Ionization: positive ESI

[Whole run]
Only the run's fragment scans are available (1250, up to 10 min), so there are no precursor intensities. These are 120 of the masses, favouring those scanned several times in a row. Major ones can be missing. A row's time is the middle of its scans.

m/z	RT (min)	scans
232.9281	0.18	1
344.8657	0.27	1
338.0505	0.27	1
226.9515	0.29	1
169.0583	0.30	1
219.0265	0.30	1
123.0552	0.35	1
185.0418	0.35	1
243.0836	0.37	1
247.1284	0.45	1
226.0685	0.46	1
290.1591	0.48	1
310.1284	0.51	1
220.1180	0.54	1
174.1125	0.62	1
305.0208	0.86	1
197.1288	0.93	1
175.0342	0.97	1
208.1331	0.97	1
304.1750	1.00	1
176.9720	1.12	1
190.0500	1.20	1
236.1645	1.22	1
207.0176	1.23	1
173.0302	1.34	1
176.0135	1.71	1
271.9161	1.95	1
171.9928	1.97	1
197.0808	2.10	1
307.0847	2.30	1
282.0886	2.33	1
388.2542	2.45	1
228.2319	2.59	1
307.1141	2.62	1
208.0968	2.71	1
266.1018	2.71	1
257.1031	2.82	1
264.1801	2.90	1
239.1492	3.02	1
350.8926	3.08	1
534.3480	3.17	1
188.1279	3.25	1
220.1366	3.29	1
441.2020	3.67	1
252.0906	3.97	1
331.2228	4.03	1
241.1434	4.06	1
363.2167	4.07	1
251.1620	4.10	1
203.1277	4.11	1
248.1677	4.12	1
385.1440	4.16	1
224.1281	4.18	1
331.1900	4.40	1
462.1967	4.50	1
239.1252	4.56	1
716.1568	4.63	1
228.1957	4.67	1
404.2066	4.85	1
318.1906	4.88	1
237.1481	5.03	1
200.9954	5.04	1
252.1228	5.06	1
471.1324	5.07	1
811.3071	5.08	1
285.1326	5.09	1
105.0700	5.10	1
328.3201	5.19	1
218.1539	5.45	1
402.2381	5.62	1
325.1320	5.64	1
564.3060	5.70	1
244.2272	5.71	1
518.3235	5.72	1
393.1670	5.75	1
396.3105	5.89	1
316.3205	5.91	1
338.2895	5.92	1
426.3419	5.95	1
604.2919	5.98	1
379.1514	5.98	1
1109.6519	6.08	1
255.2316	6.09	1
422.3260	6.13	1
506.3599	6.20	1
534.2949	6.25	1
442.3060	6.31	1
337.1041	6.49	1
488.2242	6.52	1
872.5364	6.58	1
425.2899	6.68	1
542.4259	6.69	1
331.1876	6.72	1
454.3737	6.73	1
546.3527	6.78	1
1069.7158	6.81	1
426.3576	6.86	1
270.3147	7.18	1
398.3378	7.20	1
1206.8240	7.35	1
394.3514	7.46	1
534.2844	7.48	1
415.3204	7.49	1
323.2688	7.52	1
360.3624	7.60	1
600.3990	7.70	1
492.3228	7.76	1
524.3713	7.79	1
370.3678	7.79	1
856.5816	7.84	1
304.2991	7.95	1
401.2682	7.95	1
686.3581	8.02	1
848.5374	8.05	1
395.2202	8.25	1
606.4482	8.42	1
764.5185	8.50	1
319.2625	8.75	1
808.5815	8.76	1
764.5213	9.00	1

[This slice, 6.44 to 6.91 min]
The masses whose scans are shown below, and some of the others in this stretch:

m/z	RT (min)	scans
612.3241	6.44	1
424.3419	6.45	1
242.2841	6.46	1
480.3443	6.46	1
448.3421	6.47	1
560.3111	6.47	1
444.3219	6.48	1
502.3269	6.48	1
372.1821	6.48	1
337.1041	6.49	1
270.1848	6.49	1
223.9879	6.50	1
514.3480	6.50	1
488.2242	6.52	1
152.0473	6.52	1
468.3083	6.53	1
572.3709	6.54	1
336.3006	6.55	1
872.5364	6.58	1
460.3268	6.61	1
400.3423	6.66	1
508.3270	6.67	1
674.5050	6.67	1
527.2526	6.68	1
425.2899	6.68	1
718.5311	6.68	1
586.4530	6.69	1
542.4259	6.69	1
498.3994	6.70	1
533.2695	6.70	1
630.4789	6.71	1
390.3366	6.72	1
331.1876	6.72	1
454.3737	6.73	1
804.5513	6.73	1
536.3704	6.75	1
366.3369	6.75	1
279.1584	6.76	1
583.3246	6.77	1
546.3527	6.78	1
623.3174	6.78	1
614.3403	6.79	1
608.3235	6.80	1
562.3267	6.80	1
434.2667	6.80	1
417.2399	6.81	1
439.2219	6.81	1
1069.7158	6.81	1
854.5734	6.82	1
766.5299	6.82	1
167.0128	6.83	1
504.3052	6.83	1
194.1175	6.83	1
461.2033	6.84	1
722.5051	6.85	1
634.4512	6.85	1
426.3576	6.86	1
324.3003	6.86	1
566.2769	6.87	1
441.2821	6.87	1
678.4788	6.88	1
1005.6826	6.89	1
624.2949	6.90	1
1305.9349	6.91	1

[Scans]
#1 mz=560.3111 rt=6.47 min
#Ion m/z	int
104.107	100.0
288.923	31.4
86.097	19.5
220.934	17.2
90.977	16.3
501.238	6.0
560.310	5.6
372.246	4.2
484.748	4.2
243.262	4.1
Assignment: Assigned product ions: 501.238 C23H43KO7P+, 104.107 C5H14NO+, 86.097 C5H12N+. Likely the lipid LPC 18:1 (C26H52NO7P, [M+K]+).

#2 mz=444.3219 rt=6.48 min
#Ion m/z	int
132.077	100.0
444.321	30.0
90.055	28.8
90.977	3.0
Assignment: Candidate ion formulas, none certain: C26H42N3O3+, score 0.63. Top candidate: [M+H]+ of C26H41N3O3. If C26H42N3O3+: peaks explained: 132.077 C4H10N3O2+, 90.055 C3H8NO2+. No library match.

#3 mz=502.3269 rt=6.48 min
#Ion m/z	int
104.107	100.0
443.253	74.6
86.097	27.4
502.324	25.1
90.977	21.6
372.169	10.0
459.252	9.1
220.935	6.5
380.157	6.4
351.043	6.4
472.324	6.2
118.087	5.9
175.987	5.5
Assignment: Losses from the precursor: C3H9N to 443.253. Assigned product ions: 443.253 C21H41NaO6P+, 118.087 C5H12NO2+, 104.107 C5H14NO+, 86.097 C5H12N+. Likely formula C24H50NO6P ([M+Na]+, ion C24H50NNaO6P+).

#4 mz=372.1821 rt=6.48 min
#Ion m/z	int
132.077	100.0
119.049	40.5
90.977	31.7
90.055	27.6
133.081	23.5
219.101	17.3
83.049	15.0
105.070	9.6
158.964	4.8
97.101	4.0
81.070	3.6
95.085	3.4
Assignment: Tentative composition C21H26NO5+. A better scan would help confirm this.

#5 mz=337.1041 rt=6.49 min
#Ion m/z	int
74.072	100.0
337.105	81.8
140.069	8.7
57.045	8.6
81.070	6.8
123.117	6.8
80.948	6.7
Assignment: Tentative composition C18H18NaO5+. Another ion of the same compound would help confirm this.

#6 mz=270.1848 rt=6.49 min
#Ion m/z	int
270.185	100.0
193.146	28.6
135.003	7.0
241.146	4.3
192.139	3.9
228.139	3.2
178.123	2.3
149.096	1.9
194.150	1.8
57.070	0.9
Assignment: Losses from the precursor: C3H6 to 228.139, C6H6 to 192.139. Tentative composition C18H24NO+. A better scan would help confirm this.

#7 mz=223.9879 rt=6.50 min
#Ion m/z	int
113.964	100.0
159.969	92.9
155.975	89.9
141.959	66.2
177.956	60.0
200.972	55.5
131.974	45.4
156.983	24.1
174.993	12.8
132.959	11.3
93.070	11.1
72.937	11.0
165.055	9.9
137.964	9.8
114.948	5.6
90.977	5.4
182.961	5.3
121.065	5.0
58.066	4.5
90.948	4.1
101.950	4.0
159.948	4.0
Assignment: Likely inorganic or metal-containing ion.

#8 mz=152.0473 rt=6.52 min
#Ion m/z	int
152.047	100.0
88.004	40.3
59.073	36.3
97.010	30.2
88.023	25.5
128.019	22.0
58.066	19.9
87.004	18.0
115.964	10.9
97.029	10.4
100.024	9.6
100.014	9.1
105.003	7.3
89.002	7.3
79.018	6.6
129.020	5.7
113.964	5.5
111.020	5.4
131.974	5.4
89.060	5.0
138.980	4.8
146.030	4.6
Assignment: Fragments with one fitting formula: 97.029 C5H5O2+, 89.060 C4H9O2+, 79.018 C5H3O+, 58.066 C3H8N+. No formula scored well. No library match.

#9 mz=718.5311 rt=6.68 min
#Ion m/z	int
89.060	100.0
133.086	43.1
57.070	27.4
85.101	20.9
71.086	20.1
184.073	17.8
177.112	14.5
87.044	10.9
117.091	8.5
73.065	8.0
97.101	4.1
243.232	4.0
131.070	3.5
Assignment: Assigned ions: 177.112 C8H17O4+, 133.086 C6H13O3+, 89.060 C4H9O2+, 85.101 C6H13+, 71.086 C5H11+, 57.070 C4H9+. Likely formula C35H72O13 ([M+NH4]+, ion C35H76NO13+).
Chance of each structure for C35H72O13 [M+NH4]+: CCCCCCCCCCCOCCOCCOCCOCCOCCOCCOCCOCCOCCOCCOCCOCCO: 0.48; something else: 0.52

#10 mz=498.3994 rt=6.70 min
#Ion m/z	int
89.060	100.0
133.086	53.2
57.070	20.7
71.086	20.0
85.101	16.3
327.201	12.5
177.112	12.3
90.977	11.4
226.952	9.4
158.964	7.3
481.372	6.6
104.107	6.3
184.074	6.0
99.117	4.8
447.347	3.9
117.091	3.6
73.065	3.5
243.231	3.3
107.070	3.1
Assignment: Peaks explained: 133.086 C6H13O3+, 89.060 C4H9O2+. Likely formula C25H52O8 ([M+NH4]+, ion C25H56NO8+).
Chance of each structure for C25H52O8 [M+NH4]+: CCCCCCCCCCCOCCOCCOCCOCCOCCOCCOCCO: 0.55; something else: 0.45

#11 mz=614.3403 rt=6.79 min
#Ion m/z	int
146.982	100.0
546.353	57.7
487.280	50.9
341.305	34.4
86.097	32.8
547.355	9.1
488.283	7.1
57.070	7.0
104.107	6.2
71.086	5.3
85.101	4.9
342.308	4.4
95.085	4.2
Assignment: Fragments with one fitting formula: 104.107 C5H14NO+, 86.097 C5H12N+, 71.086 C5H11+, 57.070 C4H9+. No formula scored well. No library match.

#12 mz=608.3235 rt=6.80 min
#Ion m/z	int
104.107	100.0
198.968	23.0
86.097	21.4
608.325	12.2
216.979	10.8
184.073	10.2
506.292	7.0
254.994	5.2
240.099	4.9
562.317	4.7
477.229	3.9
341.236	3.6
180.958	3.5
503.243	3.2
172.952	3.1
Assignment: Fragments with one fitting formula: 104.107 C5H14NO+, 86.097 C5H12N+. No formula scored well. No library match.

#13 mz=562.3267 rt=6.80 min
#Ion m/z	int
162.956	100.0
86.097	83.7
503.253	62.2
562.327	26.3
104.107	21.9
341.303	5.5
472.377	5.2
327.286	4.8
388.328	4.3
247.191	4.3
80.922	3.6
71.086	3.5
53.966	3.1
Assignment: Losses from the precursor: C3H9N to 503.253. Assigned ions: 162.956 C2H5KO4P+, 86.097 C5H12N+. Likely the lipid LPC 18:0 (C26H54NO7P, [M+K]+).

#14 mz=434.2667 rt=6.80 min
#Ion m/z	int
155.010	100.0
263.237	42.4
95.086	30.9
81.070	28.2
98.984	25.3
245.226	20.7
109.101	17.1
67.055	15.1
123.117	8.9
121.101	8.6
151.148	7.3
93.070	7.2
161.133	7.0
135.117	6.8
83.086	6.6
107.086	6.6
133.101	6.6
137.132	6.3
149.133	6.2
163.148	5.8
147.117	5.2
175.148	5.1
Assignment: Assigned product ions: 263.237 C18H31O+, 155.010 C3H8O5P+. Tentative composition C21H41NO6P+.
Chance of each structure for C21H37O6P [M+NH4]+: CPA(18:2(9Z,12Z)/0:0), CCCCCC=CCC=CCCCCCCCC(=O)OCC1COP(=O)(O)O1: 0.44; something else: 0.56

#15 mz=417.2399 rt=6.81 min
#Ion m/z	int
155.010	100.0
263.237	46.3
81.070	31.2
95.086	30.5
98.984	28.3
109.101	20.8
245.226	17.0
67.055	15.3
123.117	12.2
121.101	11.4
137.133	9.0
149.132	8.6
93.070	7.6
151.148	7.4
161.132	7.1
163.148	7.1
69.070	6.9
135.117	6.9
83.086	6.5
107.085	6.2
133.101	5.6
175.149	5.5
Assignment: Fragments: 263.237 C18H31O+, 155.010 C3H8O5P+, 95.086 C7H11+, 81.070 C6H9+. Tentative composition C21H38O6P+.
Chance of each structure for C21H37O6P [M+H]+: CPA(18:2(9Z,12Z)/0:0), CCCCCC=CCC=CCCCCCCCC(=O)OCC1COP(=O)(O)O1: 0.43; something else: 0.57

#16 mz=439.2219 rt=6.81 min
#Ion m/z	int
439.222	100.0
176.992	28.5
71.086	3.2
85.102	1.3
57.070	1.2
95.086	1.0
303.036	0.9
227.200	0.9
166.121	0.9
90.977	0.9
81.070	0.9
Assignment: Assigned ions: 176.992 C3H7NaO5P+, 85.102 C6H13+, 71.086 C5H11+. [M+Na]+ of C21H37O6P; a weak lead is CPA(18:2(9Z,12Z)/0:0), CCCCCC=CCC=CCCCCCCCC(=O)OCC1COP(=O)(O)O1 or something close to it.

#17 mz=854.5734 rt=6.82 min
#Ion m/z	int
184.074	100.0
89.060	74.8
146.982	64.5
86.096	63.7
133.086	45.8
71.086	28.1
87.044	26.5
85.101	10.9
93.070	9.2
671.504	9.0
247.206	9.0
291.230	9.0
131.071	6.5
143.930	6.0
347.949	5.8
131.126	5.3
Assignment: Fragments with one fitting formula: 133.086 C6H13O3+, 89.060 C4H9O2+, 87.044 C4H7O2+, 86.096 C5H12N+, 71.086 C5H11+. No formula scored well. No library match.

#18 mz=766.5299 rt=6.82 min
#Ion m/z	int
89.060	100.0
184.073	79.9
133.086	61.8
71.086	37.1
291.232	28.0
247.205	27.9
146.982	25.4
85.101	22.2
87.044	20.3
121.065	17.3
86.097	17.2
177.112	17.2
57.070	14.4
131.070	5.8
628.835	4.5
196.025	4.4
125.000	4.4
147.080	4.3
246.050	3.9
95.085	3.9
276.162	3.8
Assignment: Fragments with one fitting formula: 133.086 C6H13O3+, 89.060 C4H9O2+, 87.044 C4H7O2+, 85.101 C6H13+, 71.086 C5H11+. No formula scored well. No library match.

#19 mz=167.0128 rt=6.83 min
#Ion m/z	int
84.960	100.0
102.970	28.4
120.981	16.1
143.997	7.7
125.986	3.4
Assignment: Likely inorganic or metal-containing ion.

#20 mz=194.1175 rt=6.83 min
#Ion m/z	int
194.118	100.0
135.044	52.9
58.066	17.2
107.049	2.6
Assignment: Losses from the precursor: C3H9N to 135.044. Assigned product ions: 135.044 C8H7O2+, 58.066 C3H8N+. Tentatively (4-carboxyphenyl)methyl-trimethylazanium, C[N+](C)(C)Cc1ccc(C(=O)O)cc1 (C11H16NO2, [M]+).
Chance of each structure for C11H16NO2 [M]+: (4-carboxyphenyl)methyl-trimethylazanium, C[N+](C)(C)Cc1ccc(C(=O)O)cc1: 0.58; (3-carboxyphenyl)methyl-trimethylazanium, C[N+](C)(C)Cc1cccc(C(=O)O)c1: 0.06; something else: 0.36

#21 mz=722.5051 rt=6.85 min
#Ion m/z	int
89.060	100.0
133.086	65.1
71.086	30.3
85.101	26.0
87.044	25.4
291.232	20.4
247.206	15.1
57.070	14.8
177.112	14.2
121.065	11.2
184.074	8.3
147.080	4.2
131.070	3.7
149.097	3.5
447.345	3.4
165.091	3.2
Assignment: Peaks explained: 133.086 C6H13O3+, 89.060 C4H9O2+. [M+NH4]+ of C37H68O12; a weak lead is CCCCCCCCCc1ccc(OCCOCCOCCOCCOCCOCCOCCOCCOCCOCCOCCO)cc1 or something close to it.
Chance of each structure for C37H68O12 [M+NH4]+: CCCCCCCCCc1ccc(OCCOCCOCCOCCOCCOCCOCCOCCOCCOCCOCCO)cc1: 0.37; CCCCCCC(C)(C)c1ccc(OCCOCCOCCOCCOCCOCCOCCOCCOCCOCCOCCO)cc1: 0.11; CCC(C)CCC(CC)c1ccc(OCCOCCOCCOCCOCCOCCOCCOCCOCCOCCOCCO)cc1: 0.06; something else: 0.46

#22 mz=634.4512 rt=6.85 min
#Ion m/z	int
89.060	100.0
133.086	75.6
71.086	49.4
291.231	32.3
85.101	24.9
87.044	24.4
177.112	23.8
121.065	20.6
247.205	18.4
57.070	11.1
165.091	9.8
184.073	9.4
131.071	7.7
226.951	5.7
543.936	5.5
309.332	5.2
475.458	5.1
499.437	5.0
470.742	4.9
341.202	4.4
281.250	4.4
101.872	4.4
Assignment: Assigned product ions: 291.231 C19H31O2+, 133.086 C6H13O3+, 89.060 C4H9O2+, 71.086 C5H11+. Level 3: C33H60O10 | [M+NH4]+ | Nonoxynol-9 or isomer | CCCCCCCCCc1ccc(OCCOCCOCCOCCOCCOCCOCCOCCOCCO)cc1

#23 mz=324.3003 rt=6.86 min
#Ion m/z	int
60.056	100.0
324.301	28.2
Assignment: Tentative composition C19H38N3O+.
Chance of each structure for C19H37N3O [M+H]+: N-(diaminomethylidene)octadec-9-enamide, CCCCCCCCC=CCCCCCCCC(=O)N=C(N)N: 0.11; something else: 0.89

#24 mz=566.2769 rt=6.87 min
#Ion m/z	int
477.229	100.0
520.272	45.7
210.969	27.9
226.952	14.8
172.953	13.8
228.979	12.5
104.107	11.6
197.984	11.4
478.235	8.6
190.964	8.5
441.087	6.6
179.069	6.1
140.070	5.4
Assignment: Losses from the precursor: CH2O2 to 520.272. Fragments with one fitting formula: 104.107 C5H14NO+. No formula scored well. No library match.

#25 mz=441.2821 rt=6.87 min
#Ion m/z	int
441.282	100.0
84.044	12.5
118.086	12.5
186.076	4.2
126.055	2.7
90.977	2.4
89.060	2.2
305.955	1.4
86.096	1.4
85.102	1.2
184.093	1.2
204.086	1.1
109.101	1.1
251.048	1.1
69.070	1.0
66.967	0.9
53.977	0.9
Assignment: Fragments with one fitting formula: 126.055 C6H8NO2+, 118.086 C5H12NO2+, 89.060 C4H9O2+, 86.096 C5H12N+, 84.044 C4H6NO+. No formula scored well. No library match.

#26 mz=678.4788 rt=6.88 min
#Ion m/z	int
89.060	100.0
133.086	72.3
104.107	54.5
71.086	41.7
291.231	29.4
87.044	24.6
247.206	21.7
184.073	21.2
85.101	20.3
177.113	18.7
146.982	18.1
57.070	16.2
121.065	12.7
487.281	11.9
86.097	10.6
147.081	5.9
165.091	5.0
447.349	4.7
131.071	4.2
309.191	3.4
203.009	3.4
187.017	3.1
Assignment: Assigned ions: 133.086 C6H13O3+, 89.060 C4H9O2+, 71.086 C5H11+. Composition C35H68NO11+; not identified further.

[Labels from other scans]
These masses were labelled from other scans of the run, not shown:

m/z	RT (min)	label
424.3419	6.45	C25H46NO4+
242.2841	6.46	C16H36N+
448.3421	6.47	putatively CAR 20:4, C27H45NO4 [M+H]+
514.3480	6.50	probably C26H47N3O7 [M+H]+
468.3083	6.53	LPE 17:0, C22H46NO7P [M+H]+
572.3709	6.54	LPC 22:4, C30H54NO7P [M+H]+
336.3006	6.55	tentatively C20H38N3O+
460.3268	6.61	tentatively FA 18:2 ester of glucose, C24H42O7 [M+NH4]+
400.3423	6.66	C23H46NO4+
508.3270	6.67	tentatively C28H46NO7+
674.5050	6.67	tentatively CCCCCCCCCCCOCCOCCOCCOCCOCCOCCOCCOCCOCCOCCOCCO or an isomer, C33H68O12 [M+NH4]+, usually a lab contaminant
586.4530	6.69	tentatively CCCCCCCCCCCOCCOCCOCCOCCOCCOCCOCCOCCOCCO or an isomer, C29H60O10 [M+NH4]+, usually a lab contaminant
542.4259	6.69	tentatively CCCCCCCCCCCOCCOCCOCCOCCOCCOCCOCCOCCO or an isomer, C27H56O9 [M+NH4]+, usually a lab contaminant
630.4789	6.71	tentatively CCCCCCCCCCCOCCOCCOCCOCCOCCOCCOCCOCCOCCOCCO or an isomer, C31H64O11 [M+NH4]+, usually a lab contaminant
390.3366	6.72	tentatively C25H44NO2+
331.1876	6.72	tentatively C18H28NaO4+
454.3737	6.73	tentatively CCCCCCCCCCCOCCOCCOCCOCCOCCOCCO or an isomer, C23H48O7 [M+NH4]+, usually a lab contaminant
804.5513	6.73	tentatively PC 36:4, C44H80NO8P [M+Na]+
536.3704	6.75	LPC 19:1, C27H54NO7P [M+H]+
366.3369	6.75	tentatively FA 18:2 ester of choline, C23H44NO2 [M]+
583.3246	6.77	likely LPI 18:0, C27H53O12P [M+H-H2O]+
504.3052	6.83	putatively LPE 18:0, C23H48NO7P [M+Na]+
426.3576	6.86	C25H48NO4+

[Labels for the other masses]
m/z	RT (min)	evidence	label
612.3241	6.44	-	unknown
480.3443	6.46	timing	probably [M+H]+ of the molecule that gives 502.3269 (C24H50NO6P)
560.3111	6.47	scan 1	likely LPC 18:1, C26H52NO7P [M+K]+
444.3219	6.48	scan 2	unknown
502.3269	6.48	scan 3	probably C24H50NO6P [M+Na]+
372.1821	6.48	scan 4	tentatively C21H26NO5+
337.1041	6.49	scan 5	tentatively C18H18NaO5+
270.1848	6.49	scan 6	tentatively C18H24NO+
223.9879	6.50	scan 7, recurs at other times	probably an inorganic or metal-containing ion (perhaps background, or a peak's tail)
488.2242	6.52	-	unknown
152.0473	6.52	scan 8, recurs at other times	unknown (perhaps background, or a peak's tail)
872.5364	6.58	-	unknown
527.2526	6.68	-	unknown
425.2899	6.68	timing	probably [M+H-H2O]+ of the molecule that gives 460.3268 (tentatively FA 18:2 ester of glucose)
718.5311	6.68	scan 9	probably C35H72O13 [M+NH4]+, in a PEG-type series, so probably a contaminant
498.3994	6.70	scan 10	probably C25H52O8 [M+NH4]+, in a PEG-type series, so probably a contaminant
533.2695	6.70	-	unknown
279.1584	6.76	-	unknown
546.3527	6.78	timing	probably [M+Na]+ of the molecule that gives 562.3267 (likely LPC 18:0)
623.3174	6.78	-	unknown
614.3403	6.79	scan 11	unknown
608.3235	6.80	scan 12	unknown
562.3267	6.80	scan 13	likely LPC 18:0, C26H54NO7P [M+K]+
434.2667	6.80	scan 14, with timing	probably [M+NH4]+ of the molecule that gives 439.2219 (tentatively CPA(18:2(9Z,12Z)/0:0) or an isomer)
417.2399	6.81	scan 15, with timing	probably [M+H]+ of the molecule that gives 439.2219 (tentatively CPA(18:2(9Z,12Z)/0:0) or an isomer)
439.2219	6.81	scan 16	tentatively CPA(18:2(9Z,12Z)/0:0) or an isomer, C21H37O6P [M+Na]+
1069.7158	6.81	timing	probably [2M+Na]+ of the molecule that gives 562.3267 (likely LPC 18:0)
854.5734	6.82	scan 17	unknown
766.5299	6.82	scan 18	unknown
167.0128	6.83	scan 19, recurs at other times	probably an inorganic or metal-containing ion (perhaps background, or a peak's tail)
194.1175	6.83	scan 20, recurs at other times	tentatively (4-carboxyphenyl)methyl-trimethylazanium, C11H16NO2 [M]+, usually a lab contaminant (perhaps background, or a peak's tail)
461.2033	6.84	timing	probably [M+2Na-H]+ of the molecule that gives 439.2219 (tentatively CPA(18:2(9Z,12Z)/0:0) or an isomer)
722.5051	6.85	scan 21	tentatively CCCCCCCCCc1ccc(OCCOCCOCCOCCOCCOCCOCCOCCOCCOCCOCCO)cc1 or an isomer, C37H68O12 [M+NH4]+, usually a lab contaminant
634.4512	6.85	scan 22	tentatively Nonoxynol-9 or an isomer, C33H60O10 [M+NH4]+, usually a lab contaminant
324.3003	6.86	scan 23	tentatively C19H38N3O+
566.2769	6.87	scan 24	unknown
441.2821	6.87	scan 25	unknown
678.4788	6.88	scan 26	C35H68NO11+
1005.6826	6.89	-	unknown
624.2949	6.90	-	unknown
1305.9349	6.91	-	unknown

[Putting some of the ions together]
- At 6.48 min, 2 masses probably come from one molecule, C24H50NO6P: 502.3269 [M+Na]+ and 480.3443 [M+H]+.
- At 6.61 min, 2 masses probably come from one molecule, tentatively FA 18:2 ester of glucose (C24H42O7): 460.3268 [M+NH4]+ and 425.2899 [M+H-H2O]+.
- At 6.80 min, 3 masses probably come from one molecule, likely LPC 18:0 (C26H54NO7P): 562.3267 [M+K]+, 546.3527 [M+Na]+ and 1069.7158 [2M+Na]+.
- At 6.81 min, 4 masses probably come from one molecule, tentatively CPA(18:2(9Z,12Z)/0:0) or an isomer (C21H37O6P): 439.2219 [M+Na]+, 417.2399 [M+H]+, 434.2667 [M+NH4]+ and 461.2033 [M+2Na-H]+.